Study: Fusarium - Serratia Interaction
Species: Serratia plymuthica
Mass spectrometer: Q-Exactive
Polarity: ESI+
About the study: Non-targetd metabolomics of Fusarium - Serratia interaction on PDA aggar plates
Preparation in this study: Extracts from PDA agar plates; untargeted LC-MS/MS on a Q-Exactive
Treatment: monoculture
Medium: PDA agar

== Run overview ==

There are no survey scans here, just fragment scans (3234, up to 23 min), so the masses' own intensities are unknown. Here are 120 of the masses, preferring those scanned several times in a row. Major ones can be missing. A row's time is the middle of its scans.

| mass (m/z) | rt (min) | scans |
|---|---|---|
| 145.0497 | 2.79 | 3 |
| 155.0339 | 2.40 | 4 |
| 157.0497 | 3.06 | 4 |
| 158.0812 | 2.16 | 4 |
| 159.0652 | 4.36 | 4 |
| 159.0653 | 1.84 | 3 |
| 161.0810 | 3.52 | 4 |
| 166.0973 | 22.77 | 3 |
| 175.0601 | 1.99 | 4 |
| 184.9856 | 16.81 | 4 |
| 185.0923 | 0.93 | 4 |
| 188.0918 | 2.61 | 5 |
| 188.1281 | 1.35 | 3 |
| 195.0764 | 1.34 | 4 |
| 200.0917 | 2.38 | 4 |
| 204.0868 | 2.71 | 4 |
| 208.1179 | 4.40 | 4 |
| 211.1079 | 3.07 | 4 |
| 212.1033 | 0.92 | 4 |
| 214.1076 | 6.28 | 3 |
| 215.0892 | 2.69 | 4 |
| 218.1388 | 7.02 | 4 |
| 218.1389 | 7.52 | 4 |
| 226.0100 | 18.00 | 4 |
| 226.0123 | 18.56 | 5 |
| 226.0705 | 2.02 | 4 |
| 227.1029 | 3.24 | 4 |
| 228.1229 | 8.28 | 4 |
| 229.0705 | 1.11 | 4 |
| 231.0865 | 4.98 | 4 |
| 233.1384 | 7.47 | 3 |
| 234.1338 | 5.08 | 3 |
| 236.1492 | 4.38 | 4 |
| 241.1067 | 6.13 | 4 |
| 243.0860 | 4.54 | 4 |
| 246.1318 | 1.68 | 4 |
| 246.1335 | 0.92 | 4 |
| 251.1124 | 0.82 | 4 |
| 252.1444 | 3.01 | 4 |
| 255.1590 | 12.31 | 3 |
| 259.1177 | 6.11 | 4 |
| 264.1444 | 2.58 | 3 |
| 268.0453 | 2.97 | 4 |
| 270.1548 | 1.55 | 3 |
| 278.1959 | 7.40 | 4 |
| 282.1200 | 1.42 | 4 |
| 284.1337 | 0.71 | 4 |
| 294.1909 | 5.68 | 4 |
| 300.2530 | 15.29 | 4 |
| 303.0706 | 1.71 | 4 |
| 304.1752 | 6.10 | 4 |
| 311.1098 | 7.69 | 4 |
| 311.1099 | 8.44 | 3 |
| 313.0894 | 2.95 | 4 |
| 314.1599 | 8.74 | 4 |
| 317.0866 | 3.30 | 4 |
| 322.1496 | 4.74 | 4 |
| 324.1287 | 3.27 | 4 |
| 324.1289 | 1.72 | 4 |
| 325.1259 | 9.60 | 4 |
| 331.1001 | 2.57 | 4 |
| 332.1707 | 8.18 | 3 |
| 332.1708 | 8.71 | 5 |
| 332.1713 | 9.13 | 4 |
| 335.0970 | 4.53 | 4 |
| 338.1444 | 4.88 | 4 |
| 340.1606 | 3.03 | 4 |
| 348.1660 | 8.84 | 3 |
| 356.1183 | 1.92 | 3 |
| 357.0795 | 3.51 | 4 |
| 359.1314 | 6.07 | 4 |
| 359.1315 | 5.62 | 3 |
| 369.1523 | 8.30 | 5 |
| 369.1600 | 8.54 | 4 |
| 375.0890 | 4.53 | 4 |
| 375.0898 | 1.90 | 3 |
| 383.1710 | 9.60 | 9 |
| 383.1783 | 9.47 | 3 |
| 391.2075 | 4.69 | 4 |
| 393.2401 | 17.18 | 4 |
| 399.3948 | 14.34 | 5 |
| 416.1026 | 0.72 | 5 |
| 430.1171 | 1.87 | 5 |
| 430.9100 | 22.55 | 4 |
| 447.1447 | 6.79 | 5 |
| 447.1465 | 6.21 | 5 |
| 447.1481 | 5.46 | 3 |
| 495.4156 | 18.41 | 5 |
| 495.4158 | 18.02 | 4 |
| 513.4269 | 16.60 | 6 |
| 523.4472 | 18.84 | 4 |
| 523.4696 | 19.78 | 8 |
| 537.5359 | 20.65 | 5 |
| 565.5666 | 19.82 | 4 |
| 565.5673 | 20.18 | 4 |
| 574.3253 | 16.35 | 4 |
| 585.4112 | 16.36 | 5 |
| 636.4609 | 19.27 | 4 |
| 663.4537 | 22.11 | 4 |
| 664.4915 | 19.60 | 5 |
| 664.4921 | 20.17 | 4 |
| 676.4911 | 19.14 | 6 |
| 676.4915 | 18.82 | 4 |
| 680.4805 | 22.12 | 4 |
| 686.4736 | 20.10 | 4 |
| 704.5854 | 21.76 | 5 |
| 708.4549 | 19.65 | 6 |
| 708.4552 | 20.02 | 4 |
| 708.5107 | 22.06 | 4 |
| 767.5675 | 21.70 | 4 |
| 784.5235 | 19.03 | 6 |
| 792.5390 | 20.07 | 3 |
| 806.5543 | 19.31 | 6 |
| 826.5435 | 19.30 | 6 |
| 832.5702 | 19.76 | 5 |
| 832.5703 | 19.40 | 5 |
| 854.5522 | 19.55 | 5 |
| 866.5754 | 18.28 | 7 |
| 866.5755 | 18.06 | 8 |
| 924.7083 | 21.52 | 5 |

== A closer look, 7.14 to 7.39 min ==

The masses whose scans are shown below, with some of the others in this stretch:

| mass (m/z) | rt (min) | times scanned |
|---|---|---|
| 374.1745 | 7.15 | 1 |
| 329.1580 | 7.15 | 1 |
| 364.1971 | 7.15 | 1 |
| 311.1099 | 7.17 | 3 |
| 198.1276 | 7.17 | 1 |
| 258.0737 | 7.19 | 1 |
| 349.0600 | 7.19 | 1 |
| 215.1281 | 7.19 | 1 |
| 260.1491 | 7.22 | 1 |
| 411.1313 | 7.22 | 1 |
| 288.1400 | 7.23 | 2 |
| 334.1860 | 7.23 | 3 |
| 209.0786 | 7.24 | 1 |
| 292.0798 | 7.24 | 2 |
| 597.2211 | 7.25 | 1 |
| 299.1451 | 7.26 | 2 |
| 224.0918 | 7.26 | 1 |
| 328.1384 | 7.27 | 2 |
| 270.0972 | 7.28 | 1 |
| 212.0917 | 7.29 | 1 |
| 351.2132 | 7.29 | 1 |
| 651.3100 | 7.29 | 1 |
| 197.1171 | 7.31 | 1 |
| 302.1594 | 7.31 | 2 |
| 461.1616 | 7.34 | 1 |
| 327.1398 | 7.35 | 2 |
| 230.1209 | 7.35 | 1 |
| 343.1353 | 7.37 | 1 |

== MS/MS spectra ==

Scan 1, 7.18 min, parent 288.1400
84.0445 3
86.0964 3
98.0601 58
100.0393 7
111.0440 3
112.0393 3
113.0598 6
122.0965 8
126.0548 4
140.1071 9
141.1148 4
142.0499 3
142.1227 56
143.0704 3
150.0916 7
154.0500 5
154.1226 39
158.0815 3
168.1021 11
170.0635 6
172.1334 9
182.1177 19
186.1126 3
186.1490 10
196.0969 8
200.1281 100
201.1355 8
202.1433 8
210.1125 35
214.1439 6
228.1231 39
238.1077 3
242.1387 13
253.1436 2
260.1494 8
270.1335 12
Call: By mass alone: 172.1334 C9H18NO2+, 150.0916 C9H12NO+, 122.0965 C8H12N+.

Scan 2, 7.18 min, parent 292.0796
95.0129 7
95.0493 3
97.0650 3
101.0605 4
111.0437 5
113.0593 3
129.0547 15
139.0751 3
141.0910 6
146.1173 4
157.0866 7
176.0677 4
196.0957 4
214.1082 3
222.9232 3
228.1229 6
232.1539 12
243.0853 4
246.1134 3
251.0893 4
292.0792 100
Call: Ion formula C12H15NNaO6+; adduct and structure open. Another ion of the same compound would help confirm this.
Assigned peaks: 292.0792 precursor; 243.0853 C11H15O6+; 176.0677 C8H11NNaO2+; 157.0866 C8H13O3+; 141.0910 C8H13O2+; 139.0751 C8H11O2+; 129.0547 C6H9O3+; 113.0593 C6H9O2+; 111.0437 C6H7O2+; 101.0605 C5H9O2+; 97.0650 C6H9O+; 95.0493 C6H7O+; 95.0129 C5H3O2+

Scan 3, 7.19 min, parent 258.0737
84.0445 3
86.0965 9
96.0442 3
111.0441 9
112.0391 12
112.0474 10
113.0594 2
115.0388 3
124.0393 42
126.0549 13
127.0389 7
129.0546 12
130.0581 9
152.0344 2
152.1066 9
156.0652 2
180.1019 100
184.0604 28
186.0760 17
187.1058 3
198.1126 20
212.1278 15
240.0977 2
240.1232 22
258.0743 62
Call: By mass alone: 112.0391 C5H6NO2+, 111.0441 C6H7O2+, 86.0965 C5H12N+.

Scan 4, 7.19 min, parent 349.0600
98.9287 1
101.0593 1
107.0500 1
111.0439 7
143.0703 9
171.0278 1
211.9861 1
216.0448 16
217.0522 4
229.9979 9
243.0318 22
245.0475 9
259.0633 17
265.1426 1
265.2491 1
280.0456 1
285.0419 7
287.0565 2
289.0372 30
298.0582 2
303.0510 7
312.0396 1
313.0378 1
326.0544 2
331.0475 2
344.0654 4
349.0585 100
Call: Unknown.

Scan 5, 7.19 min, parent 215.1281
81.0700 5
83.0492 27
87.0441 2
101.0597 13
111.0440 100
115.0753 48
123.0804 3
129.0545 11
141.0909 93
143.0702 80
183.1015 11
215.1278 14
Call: Ion formula C11H19O4+; adduct and structure open.
Assigned peaks: 215.1278 precursor; 183.1015 C10H15O3+; 143.0702 C7H11O3+; 141.0909 C8H13O2+; 129.0545 C6H9O3+; 115.0753 C6H11O2+; 111.0440 C6H7O2+; 101.0597 C5H9O2+; 83.0492 C5H7O+; 81.0700 C6H9+

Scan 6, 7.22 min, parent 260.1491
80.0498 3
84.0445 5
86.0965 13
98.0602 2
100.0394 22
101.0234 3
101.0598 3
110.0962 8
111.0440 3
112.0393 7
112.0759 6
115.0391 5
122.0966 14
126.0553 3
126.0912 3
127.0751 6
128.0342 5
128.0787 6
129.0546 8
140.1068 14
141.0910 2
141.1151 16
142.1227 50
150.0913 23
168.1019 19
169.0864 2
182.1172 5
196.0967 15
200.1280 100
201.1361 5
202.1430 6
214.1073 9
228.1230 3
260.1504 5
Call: Ion C12H22NO5+, likely [M+H]+ of C12H21NO5; structure open. Class: Carboxylic acids and derivatives.
Assigned peaks: 260.1504 precursor; 214.1073 C10H16NO4+; 202.1430 C10H20NO3+; 200.1280 C10H18NO3+; 196.0967 C10H14NO3+; 182.1172 C10H16NO2+; 168.1019 C9H14NO2+; 150.0913 C9H12NO+; 142.1227 C8H16NO+; 140.1068 C8H14NO+; 129.0546 C6H9O3+; 128.0342 C5H6NO3+; 127.0751 C7H11O2+; 122.0966 C8H12N+; 115.0391 C5H7O3+; 112.0759 C6H10NO+; 112.0393 C5H6NO2+; 110.0962 C7H12N+; 100.0394 C4H6NO2+; 86.0965 C5H12N+; 84.0445 C4H6NO+

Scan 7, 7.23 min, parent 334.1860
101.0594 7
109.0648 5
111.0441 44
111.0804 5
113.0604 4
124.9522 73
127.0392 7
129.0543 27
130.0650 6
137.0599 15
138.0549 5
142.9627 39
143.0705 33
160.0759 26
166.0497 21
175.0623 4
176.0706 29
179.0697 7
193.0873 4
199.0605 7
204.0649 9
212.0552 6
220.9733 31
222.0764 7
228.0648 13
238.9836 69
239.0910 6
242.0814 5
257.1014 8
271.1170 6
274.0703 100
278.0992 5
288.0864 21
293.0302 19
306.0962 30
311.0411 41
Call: Reads as calcium adduct ion (CaC10H31N4O4Na+).

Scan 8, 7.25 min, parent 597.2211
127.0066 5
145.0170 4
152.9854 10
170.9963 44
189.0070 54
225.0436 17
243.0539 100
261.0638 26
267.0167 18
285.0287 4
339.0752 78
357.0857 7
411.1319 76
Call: Best formula C32H31F3N2O6 as [M+H]+; not identified further.
Assigned peaks: 261.0638 C14H8F3N2+

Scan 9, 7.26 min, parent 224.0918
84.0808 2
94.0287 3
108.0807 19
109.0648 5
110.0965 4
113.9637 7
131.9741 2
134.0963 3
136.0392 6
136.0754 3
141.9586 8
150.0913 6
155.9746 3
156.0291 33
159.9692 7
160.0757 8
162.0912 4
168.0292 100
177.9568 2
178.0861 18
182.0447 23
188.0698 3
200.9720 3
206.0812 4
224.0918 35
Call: Ion formula C11H14NO4+; adduct and structure open.
Assigned peaks: 224.0918 precursor; 182.0447 C8H8NO4+; 178.0861 C10H12NO2+; 168.0292 C7H6NO4+; 160.0757 C10H10NO+; 156.0291 C6H6NO4+; 150.0913 C9H12NO+; 136.0392 C7H6NO2+; 110.0965 C7H12N+; 109.0648 C7H9O+; 108.0807 C7H10N+

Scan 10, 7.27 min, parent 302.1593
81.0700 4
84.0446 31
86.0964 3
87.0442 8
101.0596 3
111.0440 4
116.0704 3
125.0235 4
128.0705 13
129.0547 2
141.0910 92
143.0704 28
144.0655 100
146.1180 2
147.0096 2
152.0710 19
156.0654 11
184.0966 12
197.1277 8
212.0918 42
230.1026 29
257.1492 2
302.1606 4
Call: Ion formula C14H24NO6+; adduct and structure open. Another ion of the same compound would help confirm this.
Assigned peaks: 302.1606 precursor; 230.1026 C10H16NO5+; 212.0918 C10H14NO4+; 184.0966 C9H14NO3+; 156.0654 C7H10NO3+; 152.0710 C8H10NO2+; 144.0655 C6H10NO3+; 143.0704 C7H11O3+; 141.0910 C8H13O2+; 128.0705 C6H10NO2+; 125.0235 C6H5O3+; 87.0442 C4H7O2+; 84.0446 C4H6NO+; 81.0700 C6H9+

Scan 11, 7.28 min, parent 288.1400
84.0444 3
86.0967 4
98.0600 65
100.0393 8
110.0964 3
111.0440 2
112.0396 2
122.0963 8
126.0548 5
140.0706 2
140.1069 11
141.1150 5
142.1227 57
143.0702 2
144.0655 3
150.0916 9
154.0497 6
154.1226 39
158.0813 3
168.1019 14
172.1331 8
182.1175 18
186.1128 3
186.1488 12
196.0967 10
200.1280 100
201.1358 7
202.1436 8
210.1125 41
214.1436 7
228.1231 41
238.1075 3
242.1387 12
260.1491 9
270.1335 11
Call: By mass alone: 150.0916 C9H12NO+, 122.0963 C8H12N+.

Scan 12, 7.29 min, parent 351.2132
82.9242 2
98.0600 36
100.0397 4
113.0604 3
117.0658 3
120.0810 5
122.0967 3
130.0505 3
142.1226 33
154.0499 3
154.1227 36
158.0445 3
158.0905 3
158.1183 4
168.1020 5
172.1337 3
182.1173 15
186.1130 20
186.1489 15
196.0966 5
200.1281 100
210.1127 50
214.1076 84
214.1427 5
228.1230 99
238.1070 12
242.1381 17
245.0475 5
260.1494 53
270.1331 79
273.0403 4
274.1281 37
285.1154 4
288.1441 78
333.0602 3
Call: Ion formula probably C15H31N2O7+. Another ion of the same compound would help confirm this.
Assigned peaks: 288.1441 C13H22NO6+; 274.1281 C12H20NO6+; 270.1331 C13H20NO5+; 260.1494 C12H22NO5+; 242.1381 C12H20NO4+; 238.1070 C12H16NO4+; 214.1427 C11H20NO3+; 200.1281 C10H18NO3+; 186.1489 C10H20NO2+; 186.1130 C9H16NO3+; 182.1173 C10H16NO2+; 168.1020 C9H14NO2+; 158.1183 C8H16NO2+; 154.1227 C9H16NO+; 142.1226 C8H16NO+; 120.0810 C8H10N+; 100.0397 C4H6NO2+; 98.0600 C5H8NO+

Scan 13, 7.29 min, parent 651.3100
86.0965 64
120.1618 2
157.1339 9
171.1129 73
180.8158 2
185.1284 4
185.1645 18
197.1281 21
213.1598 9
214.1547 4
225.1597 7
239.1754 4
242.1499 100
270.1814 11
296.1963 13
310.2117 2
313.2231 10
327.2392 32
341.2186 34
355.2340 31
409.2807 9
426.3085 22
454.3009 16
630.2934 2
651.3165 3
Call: By mass alone: 157.1339 C8H17N2O+, 86.0965 C5H12N+.

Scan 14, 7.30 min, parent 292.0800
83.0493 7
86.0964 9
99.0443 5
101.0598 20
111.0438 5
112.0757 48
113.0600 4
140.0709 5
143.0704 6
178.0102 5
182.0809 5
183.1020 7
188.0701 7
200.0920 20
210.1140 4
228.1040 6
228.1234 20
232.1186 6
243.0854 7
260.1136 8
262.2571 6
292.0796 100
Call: Ion C12H15NNaO6+, likely [M+Na]+ of C12H15NO6; structure open. Class: Carboxylic acids and derivatives. Another ion of the same compound would help confirm this.
Assigned peaks: 292.0796 precursor; 243.0854 C11H15O6+; 200.0920 C9H14NO4+; 188.0701 C11H10NO2+; 183.1020 C10H15O3+; 182.0809 C9H12NO3+; 178.0102 C6H5NNaO4+; 143.0704 C7H11O3+; 140.0709 C7H10NO2+; 113.0600 C6H9O2+; 112.0757 C6H10NO+; 111.0438 C6H7O2+; 101.0598 C5H9O2+; 99.0443 C5H7O2+; 86.0964 C5H12N+; 83.0493 C5H7O+

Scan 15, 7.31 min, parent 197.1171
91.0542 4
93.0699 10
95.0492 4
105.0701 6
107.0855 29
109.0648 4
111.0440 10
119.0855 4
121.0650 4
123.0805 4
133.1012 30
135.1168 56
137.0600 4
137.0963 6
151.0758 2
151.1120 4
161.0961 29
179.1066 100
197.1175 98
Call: Level 2: Loliolide | C11H16O3 | [M+H]+ | CC1(C)CC(O)CC2(C)OC(=O)C=C12. (Benzofurans).
Assigned peaks: 197.1175 precursor; 179.1066 C11H15O2+; 161.0961 C11H13O+; 151.1120 C10H15O+; 151.0758 C9H11O2+; 137.0963 C9H13O+; 137.0600 C8H9O2+; 135.1168 C10H15+; 133.1012 C10H13+; 123.0805 C8H11O+; 121.0650 C8H9O+; 119.0855 C9H11+; 109.0648 C7H9O+; 107.0855 C8H11+; 105.0701 C8H9+; 95.0492 C6H7O+; 93.0699 C7H9+; 91.0542 C7H7+

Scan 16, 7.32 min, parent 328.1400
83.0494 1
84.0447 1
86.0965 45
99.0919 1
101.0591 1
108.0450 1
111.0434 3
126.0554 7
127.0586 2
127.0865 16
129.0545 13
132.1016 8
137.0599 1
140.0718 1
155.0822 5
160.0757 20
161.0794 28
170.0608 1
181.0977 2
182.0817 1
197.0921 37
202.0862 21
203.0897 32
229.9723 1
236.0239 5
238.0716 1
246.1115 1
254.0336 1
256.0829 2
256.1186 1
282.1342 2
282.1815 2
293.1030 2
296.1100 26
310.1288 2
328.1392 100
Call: Ion formula probably C15H22NO7+. This scan alone may not settle the call.

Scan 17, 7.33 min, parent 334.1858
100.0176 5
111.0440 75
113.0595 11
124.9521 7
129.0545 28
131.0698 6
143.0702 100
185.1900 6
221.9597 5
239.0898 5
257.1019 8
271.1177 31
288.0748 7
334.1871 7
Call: Ion C15H28NO7+, likely [M+NH4]+ of C15H24O7; structure open.
Assigned peaks: 334.1871 precursor; 271.1177 C13H19O6+; 257.1019 C12H17O6+; 185.1900 C12H25O+; 143.0702 C7H11O3+; 131.0698 C6H11O3+; 129.0545 C6H9O3+; 113.0595 C6H9O2+; 111.0440 C6H7O2+

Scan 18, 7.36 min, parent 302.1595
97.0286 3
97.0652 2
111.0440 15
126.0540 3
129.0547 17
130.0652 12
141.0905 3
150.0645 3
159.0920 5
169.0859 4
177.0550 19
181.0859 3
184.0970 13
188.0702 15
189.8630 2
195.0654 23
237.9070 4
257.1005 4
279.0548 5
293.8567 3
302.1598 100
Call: Ion formula C14H24NO6+; adduct and structure open. Another ion of the same compound would help confirm this.
Assigned peaks: 302.1598 precursor; 188.0702 C11H10NO2+; 184.0970 C9H14NO3+; 181.0859 C10H13O3+; 169.0859 C9H13O3+; 141.0905 C8H13O2+; 130.0652 C9H8N+; 129.0547 C6H9O3+; 111.0440 C6H7O2+; 97.0652 C6H9O+; 97.0286 C5H5O2+

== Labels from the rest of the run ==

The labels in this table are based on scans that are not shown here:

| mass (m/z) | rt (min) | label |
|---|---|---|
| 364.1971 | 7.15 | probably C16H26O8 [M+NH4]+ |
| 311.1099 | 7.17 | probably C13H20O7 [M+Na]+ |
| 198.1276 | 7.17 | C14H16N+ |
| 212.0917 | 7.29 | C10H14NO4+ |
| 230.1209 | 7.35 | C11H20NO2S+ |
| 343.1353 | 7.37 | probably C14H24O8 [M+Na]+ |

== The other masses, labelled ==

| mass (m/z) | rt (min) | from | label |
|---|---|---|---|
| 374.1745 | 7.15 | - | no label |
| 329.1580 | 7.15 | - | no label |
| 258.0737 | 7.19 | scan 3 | no label |
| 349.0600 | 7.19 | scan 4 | no label |
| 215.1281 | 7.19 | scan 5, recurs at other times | C11H19O4+ (perhaps background, or a peak's tail) |
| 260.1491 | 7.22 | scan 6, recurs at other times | probably C12H21NO5 [M+H]+ (perhaps background, or a peak's tail) |
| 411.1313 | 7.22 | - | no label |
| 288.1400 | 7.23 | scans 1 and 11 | no label |
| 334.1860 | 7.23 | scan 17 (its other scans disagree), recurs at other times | probably C15H24O7 [M+NH4]+ (perhaps background, or a peak's tail) |
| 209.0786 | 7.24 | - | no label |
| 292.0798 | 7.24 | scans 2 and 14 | probably C12H15NO6 [M+Na]+ |
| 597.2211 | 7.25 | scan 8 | probably C32H31F3N2O6 [M+H]+ |
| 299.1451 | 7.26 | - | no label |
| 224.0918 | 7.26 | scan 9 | C11H14NO4+ |
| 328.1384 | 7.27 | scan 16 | tentatively C15H22NO7+ |
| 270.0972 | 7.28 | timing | probably [M+H]+ of the molecule that gives 292.0798 (C12H15NO6) |
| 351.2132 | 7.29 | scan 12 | tentatively C15H31N2O7+ |
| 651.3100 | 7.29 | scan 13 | no label |
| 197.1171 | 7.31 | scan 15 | putatively Loliolide, C11H16O3 [M+H]+ |
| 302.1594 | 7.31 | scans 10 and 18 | probably C14H24NO6+ |
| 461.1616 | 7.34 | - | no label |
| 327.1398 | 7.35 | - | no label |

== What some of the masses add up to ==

- At 7.24 min, 2 masses probably come from one molecule, C12H15NO6: 292.0798 [M+Na]+ and 270.0972 [M+H]+.